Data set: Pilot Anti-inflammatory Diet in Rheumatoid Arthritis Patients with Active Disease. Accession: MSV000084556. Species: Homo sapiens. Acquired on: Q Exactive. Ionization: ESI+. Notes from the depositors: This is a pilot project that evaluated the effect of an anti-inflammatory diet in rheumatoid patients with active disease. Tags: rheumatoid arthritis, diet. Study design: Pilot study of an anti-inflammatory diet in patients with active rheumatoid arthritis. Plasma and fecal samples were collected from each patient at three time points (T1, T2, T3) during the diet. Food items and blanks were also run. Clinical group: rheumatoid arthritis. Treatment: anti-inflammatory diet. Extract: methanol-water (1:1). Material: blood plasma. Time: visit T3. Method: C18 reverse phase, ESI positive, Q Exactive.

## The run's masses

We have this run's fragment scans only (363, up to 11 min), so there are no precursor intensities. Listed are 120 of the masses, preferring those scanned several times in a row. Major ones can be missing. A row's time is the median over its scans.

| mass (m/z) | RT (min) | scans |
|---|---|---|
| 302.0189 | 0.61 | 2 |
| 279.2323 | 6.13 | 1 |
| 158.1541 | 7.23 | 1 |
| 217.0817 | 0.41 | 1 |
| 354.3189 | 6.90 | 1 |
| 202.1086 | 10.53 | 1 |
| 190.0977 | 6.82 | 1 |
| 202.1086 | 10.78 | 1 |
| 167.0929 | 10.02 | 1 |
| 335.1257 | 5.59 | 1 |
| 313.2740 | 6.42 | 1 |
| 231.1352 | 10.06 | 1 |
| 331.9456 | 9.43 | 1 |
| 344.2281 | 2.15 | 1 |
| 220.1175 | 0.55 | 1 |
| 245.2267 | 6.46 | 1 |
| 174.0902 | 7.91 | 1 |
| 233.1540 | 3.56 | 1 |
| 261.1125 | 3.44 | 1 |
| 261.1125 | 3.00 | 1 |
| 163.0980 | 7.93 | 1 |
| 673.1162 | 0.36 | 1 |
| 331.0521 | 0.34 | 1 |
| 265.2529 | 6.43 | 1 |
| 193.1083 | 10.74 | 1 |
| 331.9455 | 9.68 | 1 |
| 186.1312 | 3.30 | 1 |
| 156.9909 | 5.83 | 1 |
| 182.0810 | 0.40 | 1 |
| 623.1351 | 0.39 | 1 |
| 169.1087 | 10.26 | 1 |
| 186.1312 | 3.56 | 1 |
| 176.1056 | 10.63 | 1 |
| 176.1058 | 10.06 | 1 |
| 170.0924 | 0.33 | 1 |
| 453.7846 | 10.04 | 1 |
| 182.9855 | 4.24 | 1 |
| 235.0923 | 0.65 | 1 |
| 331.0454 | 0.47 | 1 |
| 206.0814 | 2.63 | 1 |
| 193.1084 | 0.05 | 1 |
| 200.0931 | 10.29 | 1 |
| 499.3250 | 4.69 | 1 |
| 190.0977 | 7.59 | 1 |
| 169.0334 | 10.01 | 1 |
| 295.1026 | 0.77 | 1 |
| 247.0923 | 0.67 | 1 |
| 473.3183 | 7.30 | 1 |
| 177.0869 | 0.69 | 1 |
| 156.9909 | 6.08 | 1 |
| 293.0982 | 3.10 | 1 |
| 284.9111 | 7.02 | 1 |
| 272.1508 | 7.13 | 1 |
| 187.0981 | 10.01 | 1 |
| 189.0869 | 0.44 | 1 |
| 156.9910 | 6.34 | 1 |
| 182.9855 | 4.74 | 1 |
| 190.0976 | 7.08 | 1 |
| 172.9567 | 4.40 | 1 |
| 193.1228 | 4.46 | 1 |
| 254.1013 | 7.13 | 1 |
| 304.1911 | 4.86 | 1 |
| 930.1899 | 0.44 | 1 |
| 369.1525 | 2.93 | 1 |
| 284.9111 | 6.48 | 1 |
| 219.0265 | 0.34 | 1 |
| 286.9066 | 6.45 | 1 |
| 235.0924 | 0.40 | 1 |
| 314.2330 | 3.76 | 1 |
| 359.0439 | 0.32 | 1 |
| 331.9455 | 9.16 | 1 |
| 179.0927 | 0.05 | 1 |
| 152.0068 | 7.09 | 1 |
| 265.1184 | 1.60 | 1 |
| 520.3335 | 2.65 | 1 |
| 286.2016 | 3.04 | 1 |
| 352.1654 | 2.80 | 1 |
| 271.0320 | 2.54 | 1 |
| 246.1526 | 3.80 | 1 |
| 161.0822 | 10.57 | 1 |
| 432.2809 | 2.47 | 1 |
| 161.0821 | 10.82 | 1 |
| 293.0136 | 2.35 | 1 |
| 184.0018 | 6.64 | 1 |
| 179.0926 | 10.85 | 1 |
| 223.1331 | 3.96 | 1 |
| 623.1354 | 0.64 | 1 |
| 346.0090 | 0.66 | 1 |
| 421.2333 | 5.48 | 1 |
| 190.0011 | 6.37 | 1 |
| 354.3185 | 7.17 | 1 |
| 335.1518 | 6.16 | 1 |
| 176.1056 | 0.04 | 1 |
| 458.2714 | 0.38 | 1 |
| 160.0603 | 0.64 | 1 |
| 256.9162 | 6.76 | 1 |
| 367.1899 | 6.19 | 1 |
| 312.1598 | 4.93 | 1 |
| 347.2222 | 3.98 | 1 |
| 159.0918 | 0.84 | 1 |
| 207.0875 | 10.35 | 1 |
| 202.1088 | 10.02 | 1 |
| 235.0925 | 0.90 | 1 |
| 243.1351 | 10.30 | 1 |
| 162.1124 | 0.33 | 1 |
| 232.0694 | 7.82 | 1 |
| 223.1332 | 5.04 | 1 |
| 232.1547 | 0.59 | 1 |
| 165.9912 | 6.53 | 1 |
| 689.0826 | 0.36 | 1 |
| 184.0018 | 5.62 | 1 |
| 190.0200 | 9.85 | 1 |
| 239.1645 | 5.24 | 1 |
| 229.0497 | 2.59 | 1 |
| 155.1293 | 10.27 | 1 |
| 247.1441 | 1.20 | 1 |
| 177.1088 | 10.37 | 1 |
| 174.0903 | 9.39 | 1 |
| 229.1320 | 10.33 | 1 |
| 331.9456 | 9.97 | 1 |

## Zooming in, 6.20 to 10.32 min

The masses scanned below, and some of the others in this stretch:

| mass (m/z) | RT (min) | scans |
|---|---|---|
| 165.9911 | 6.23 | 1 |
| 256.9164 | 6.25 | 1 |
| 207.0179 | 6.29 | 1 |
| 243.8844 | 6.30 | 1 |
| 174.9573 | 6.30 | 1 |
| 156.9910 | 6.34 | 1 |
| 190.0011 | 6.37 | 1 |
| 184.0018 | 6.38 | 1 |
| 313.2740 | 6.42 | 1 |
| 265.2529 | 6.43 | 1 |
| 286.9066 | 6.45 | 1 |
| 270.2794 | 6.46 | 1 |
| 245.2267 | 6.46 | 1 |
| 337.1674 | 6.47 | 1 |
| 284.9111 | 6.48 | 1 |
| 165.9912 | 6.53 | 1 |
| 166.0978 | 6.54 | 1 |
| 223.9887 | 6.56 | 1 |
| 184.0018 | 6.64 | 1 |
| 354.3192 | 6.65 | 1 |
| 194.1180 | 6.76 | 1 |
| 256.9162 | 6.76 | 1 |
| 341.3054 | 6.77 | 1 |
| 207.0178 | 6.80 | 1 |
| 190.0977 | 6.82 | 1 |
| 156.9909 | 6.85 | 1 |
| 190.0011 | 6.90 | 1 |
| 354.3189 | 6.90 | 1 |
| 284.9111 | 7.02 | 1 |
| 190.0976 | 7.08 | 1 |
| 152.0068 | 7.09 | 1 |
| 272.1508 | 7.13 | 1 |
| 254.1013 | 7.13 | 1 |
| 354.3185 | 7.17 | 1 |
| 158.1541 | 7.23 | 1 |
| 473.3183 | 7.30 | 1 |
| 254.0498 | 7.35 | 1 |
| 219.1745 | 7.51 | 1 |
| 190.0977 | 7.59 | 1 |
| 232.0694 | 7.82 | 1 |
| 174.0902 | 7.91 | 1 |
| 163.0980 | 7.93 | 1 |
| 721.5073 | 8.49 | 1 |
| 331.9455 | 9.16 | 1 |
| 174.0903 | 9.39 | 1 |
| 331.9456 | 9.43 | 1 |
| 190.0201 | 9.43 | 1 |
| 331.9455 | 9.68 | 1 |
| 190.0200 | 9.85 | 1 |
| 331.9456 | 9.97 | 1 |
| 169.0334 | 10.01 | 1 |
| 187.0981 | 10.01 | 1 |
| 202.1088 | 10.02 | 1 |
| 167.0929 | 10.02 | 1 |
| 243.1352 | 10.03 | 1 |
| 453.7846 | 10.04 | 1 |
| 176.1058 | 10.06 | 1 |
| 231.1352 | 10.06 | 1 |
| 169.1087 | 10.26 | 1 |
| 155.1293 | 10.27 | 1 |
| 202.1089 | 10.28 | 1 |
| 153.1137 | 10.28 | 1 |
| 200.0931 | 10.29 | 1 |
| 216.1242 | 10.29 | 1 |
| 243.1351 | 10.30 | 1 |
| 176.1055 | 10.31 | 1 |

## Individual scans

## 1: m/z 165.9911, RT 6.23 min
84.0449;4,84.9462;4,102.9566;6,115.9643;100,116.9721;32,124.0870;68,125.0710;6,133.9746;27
Likely inorganic or metal-containing ion.

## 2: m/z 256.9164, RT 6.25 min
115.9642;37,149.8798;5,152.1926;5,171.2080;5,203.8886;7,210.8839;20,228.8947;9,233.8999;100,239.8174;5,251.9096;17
Likely inorganic or metal-containing ion.

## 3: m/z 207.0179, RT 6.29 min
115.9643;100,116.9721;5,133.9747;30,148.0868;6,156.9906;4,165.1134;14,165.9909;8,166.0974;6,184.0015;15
Unknown.

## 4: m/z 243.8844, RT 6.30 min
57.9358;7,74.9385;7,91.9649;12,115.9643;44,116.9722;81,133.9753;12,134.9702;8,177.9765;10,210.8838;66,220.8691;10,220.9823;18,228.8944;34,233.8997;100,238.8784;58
Likely inorganic or metal-containing ion.

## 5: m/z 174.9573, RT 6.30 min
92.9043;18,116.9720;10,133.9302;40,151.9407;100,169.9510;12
Likely inorganic or metal-containing ion.

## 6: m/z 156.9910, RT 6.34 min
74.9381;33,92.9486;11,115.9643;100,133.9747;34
Likely inorganic or metal-containing ion.

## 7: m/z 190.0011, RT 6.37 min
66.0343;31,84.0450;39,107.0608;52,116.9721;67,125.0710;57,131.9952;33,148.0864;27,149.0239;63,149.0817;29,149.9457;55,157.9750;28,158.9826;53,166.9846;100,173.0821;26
Losses from the precursor: CH4O to 157.9750.

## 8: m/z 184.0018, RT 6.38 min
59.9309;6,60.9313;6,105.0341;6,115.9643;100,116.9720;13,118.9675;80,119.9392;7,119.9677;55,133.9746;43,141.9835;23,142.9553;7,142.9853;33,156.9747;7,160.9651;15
Likely inorganic or metal-containing ion.

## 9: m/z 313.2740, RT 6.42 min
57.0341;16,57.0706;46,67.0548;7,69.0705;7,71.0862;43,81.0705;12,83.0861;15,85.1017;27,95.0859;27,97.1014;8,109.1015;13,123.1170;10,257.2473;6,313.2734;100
Probably MG 16:0, C19H38O4, as [M+H-H2O]+.
Fragment ions: 313.2734 C19H37O3+ precursor; 257.2473 C16H33O2+; 123.1170 C9H15+; 109.1015 C8H13+; 97.1014 C7H13+; 95.0859 C7H11+; 85.1017 C6H13+; 83.0861 C6H11+; 81.0705 C6H9+; 71.0862 C5H11+; 69.0705 C5H9+; 67.0548 C5H7+; 57.0706 C4H9+; 57.0341 C3H5O+

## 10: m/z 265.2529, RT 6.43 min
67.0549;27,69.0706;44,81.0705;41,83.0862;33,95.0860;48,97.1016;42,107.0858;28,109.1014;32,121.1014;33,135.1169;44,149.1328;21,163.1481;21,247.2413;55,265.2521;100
The ion is C18H33O+. Class: Fatty Acyls.
Fragment ions: 265.2521 C18H33O+ precursor; 163.1481 C12H19+; 149.1328 C11H17+; 135.1169 C10H15+; 121.1014 C9H13+; 109.1014 C8H13+; 107.0858 C8H11+; 97.1016 C7H13+; 95.0860 C7H11+; 83.0862 C6H11+; 81.0705 C6H9+; 69.0706 C5H9+; 67.0549 C5H7+

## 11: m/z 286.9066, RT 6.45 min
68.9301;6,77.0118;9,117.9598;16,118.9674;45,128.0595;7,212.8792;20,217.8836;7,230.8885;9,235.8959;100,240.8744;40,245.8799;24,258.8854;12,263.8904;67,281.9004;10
Likely inorganic or metal-containing ion.

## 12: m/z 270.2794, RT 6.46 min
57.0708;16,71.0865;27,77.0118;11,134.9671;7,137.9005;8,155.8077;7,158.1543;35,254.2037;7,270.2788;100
The ion is C17H36NO+. A better scan would help confirm this.
Fragment ions: 270.2788 C17H36NO+ precursor; 158.1543 C9H20NO+; 71.0865 C5H11+; 57.0708 C4H9+
Ranked candidates for C17H35NO [M+H]+: Capsi-amide, CC(=O)NCCCCCCCCCCCCC(C)C (0.09); 7-methyl-N-octyloctanamide, CCCCCCCCNC(=O)CCCCCC(C)C (0.08); N-octylnonanamide, CCCCCCCCNC(=O)CCCCCCCC (0.05); N-Methyl hexadecanamide, CCCCCCCCCCCCCCCC(=O)NC (0.03); not listed (0.75)

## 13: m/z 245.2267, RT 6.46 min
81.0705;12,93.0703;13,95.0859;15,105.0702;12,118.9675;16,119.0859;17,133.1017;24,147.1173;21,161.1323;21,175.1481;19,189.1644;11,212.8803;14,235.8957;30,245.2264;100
The ion is C18H29+. May be an in-source fragment.
Fragment ions: 245.2264 C18H29+ precursor; 189.1644 C14H21+; 175.1481 C13H19+; 161.1323 C12H17+; 147.1173 C11H15+; 133.1017 C10H13+; 119.0859 C9H11+; 105.0702 C8H9+; 95.0859 C7H11+; 93.0703 C7H9+; 81.0705 C6H9+

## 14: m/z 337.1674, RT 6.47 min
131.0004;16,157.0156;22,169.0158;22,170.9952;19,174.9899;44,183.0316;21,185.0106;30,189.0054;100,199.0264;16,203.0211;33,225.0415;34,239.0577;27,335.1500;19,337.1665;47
Likely metal adduct ion.

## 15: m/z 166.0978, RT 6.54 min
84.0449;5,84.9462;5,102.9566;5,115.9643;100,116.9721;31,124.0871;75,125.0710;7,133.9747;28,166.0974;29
The ion is C8H12N3O+. A better scan would help confirm this. Much of the strong signal is not assigned to this ion.

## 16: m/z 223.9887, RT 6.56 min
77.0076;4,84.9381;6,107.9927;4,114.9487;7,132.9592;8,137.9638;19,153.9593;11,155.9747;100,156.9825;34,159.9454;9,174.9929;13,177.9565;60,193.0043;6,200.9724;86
Likely inorganic or metal-containing ion.

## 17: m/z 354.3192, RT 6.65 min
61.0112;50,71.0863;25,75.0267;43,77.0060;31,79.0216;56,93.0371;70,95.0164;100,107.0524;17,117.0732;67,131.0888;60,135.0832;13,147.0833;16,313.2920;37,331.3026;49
No confident match or formula.

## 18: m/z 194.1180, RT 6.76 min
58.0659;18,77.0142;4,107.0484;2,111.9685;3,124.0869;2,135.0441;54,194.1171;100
Tentatively (4-carboxyphenyl)methyl-trimethylazanium, C[N+](C)(C)Cc1ccc(C(=O)O)cc1 (C11H16NO2, [M]+).
Fragment ions: 194.1171 C11H16NO2+ precursor; 135.0441 C8H7O2+; 107.0484 C7H7O+; 58.0659 C3H8N+
Ranked candidates for C11H16NO2 [M]+: (4-carboxyphenyl)methyl-trimethylazanium, C[N+](C)(C)Cc1ccc(C(=O)O)cc1 (0.58); (3-carboxyphenyl)methyl-trimethylazanium, C[N+](C)(C)Cc1cccc(C(=O)O)c1 (0.06); not listed (0.36)

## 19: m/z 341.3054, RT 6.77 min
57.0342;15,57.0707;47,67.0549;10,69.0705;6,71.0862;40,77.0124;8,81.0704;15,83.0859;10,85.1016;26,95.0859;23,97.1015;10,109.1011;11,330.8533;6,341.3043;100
Probably MG 18:0, C21H42O4, as [M+H-H2O]+.
Fragment ions: 341.3043 C21H41O3+ precursor; 109.1011 C8H13+; 97.1015 C7H13+; 95.0859 C7H11+; 85.1016 C6H13+; 83.0859 C6H11+; 81.0704 C6H9+; 71.0862 C5H11+; 69.0705 C5H9+; 67.0549 C5H7+; 57.0707 C4H9+; 57.0342 C3H5O+

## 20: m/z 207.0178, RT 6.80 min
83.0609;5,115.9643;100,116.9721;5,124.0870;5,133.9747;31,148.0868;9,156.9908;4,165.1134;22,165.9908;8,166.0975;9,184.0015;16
No annotation.

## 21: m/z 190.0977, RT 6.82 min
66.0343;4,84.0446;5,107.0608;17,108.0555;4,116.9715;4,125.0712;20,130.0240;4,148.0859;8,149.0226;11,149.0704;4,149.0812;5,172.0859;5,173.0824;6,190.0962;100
Fragments with one fitting formula: 108.0555 C5H6N3+, 107.0608 C6H7N2+, 84.0446 C4H6NO+, 66.0343 C4H4N+. Possible markers: 84.0446 (glutamate or glutamine fragment).

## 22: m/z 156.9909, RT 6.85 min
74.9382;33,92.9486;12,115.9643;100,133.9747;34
Likely inorganic or metal-containing ion.

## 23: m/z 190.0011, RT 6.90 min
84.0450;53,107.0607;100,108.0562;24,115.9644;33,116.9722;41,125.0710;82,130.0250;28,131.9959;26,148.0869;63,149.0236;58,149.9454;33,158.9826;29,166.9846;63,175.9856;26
No confident match or formula.

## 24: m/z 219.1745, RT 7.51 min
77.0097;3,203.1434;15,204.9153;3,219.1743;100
The ion is C15H23O+.
Fragment ions: 219.1743 C15H23O+ precursor; 203.1434 C14H19O+

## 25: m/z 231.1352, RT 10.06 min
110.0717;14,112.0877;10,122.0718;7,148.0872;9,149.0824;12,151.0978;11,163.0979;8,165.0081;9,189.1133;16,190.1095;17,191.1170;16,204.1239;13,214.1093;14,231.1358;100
The ion is C11H15N6+. This ion alone may not settle the call.
Fragment ions: 231.1358 C11H15N6+ precursor; 214.1093 C11H12N5+; 204.1239 C10H14N5+; 191.1170 C9H13N5+•; 190.1095 C9H12N5+; 189.1133 C10H13N4+; 163.0979 C8H11N4+; 151.0978 C7H11N4+; 149.0824 C7H9N4+; 148.0872 C8H10N3+; 122.0718 C6H8N3+; 112.0877 C5H10N3+; 110.0717 C5H8N3+

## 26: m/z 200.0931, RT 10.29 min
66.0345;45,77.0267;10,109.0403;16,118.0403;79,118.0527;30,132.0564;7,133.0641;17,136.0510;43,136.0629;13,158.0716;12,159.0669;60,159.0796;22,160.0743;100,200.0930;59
The ion is C10H10N5+.
Fragment ions: 200.0930 C10H10N5+ precursor; 160.0743 C8H8N4+•; 159.0796 C9H9N3+•; 159.0669 C8H7N4+; 158.0716 C9H8N3+; 136.0629 C5H6N5+; 133.0641 C7H7N3+•; 132.0564 C7H6N3+; 118.0527 C7H6N2+•; 118.0403 C6H4N3+; 66.0345 C4H4N+

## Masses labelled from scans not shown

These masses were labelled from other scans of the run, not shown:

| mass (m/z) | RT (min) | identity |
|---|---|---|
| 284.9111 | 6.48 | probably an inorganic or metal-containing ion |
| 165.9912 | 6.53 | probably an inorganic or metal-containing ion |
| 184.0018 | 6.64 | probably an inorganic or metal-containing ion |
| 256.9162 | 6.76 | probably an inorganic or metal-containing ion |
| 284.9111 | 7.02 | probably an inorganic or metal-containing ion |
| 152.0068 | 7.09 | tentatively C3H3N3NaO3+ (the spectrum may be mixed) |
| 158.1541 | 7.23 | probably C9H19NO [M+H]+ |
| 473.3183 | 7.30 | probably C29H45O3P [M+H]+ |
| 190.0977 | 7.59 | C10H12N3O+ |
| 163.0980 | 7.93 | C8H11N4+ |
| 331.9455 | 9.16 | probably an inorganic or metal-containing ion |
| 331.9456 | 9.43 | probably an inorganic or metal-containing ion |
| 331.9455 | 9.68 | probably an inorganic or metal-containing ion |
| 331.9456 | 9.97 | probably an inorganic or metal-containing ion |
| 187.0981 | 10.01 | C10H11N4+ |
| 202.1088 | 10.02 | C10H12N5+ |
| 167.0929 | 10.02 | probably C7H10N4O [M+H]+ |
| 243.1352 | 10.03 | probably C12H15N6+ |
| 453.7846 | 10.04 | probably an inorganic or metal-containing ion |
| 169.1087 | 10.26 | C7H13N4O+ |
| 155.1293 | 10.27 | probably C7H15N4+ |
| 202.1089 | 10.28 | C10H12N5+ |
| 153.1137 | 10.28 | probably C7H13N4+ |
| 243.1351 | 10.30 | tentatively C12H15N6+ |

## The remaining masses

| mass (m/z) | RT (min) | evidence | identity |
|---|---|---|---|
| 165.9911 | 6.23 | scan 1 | probably an inorganic or metal-containing ion |
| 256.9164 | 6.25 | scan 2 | probably an inorganic or metal-containing ion |
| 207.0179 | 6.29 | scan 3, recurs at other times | unknown (perhaps background, or a peak's tail) |
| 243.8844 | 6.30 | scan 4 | probably an inorganic or metal-containing ion |
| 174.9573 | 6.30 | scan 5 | probably an inorganic or metal-containing ion |
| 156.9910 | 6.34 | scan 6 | probably an inorganic or metal-containing ion |
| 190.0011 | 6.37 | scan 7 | unknown |
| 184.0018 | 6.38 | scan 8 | probably an inorganic or metal-containing ion |
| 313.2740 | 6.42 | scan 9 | likely MG 16:0, C19H38O4 [M+H-H2O]+ |
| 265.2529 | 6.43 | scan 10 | C18H33O+ |
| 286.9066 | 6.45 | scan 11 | probably an inorganic or metal-containing ion |
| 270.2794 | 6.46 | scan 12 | probably C17H36NO+ |
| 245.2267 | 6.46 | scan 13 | C18H29+ |
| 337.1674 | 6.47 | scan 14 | probably a metal adduct ion |
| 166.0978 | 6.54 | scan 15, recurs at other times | probably C8H12N3O+ (the spectrum may be mixed) (perhaps background, or a peak's tail) |
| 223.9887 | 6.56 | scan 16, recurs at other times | probably an inorganic or metal-containing ion (perhaps background, or a peak's tail) |
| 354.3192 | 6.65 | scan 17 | unknown |
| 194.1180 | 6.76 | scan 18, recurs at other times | tentatively (4-carboxyphenyl)methyl-trimethylazanium, C11H16NO2 [M]+, usually a lab contaminant (perhaps background, or a peak's tail) |
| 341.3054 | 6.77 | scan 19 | likely MG 18:0, C21H42O4 [M+H-H2O]+ |
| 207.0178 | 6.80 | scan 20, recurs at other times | unknown (perhaps background, or a peak's tail) |
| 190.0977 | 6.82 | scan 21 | unknown |
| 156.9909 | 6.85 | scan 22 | probably an inorganic or metal-containing ion |
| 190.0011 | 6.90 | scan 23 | unknown |
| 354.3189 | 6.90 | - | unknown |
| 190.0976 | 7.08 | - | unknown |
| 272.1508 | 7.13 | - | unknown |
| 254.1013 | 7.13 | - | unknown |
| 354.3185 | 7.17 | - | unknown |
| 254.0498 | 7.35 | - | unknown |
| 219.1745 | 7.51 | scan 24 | C15H23O+ |
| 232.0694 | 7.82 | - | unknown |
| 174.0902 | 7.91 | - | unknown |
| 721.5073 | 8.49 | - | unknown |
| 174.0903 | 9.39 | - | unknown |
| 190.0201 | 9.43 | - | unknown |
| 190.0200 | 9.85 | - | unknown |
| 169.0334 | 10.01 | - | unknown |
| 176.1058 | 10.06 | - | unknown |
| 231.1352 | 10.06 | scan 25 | probably C11H15N6+ |
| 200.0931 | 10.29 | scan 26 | C10H10N5+ |
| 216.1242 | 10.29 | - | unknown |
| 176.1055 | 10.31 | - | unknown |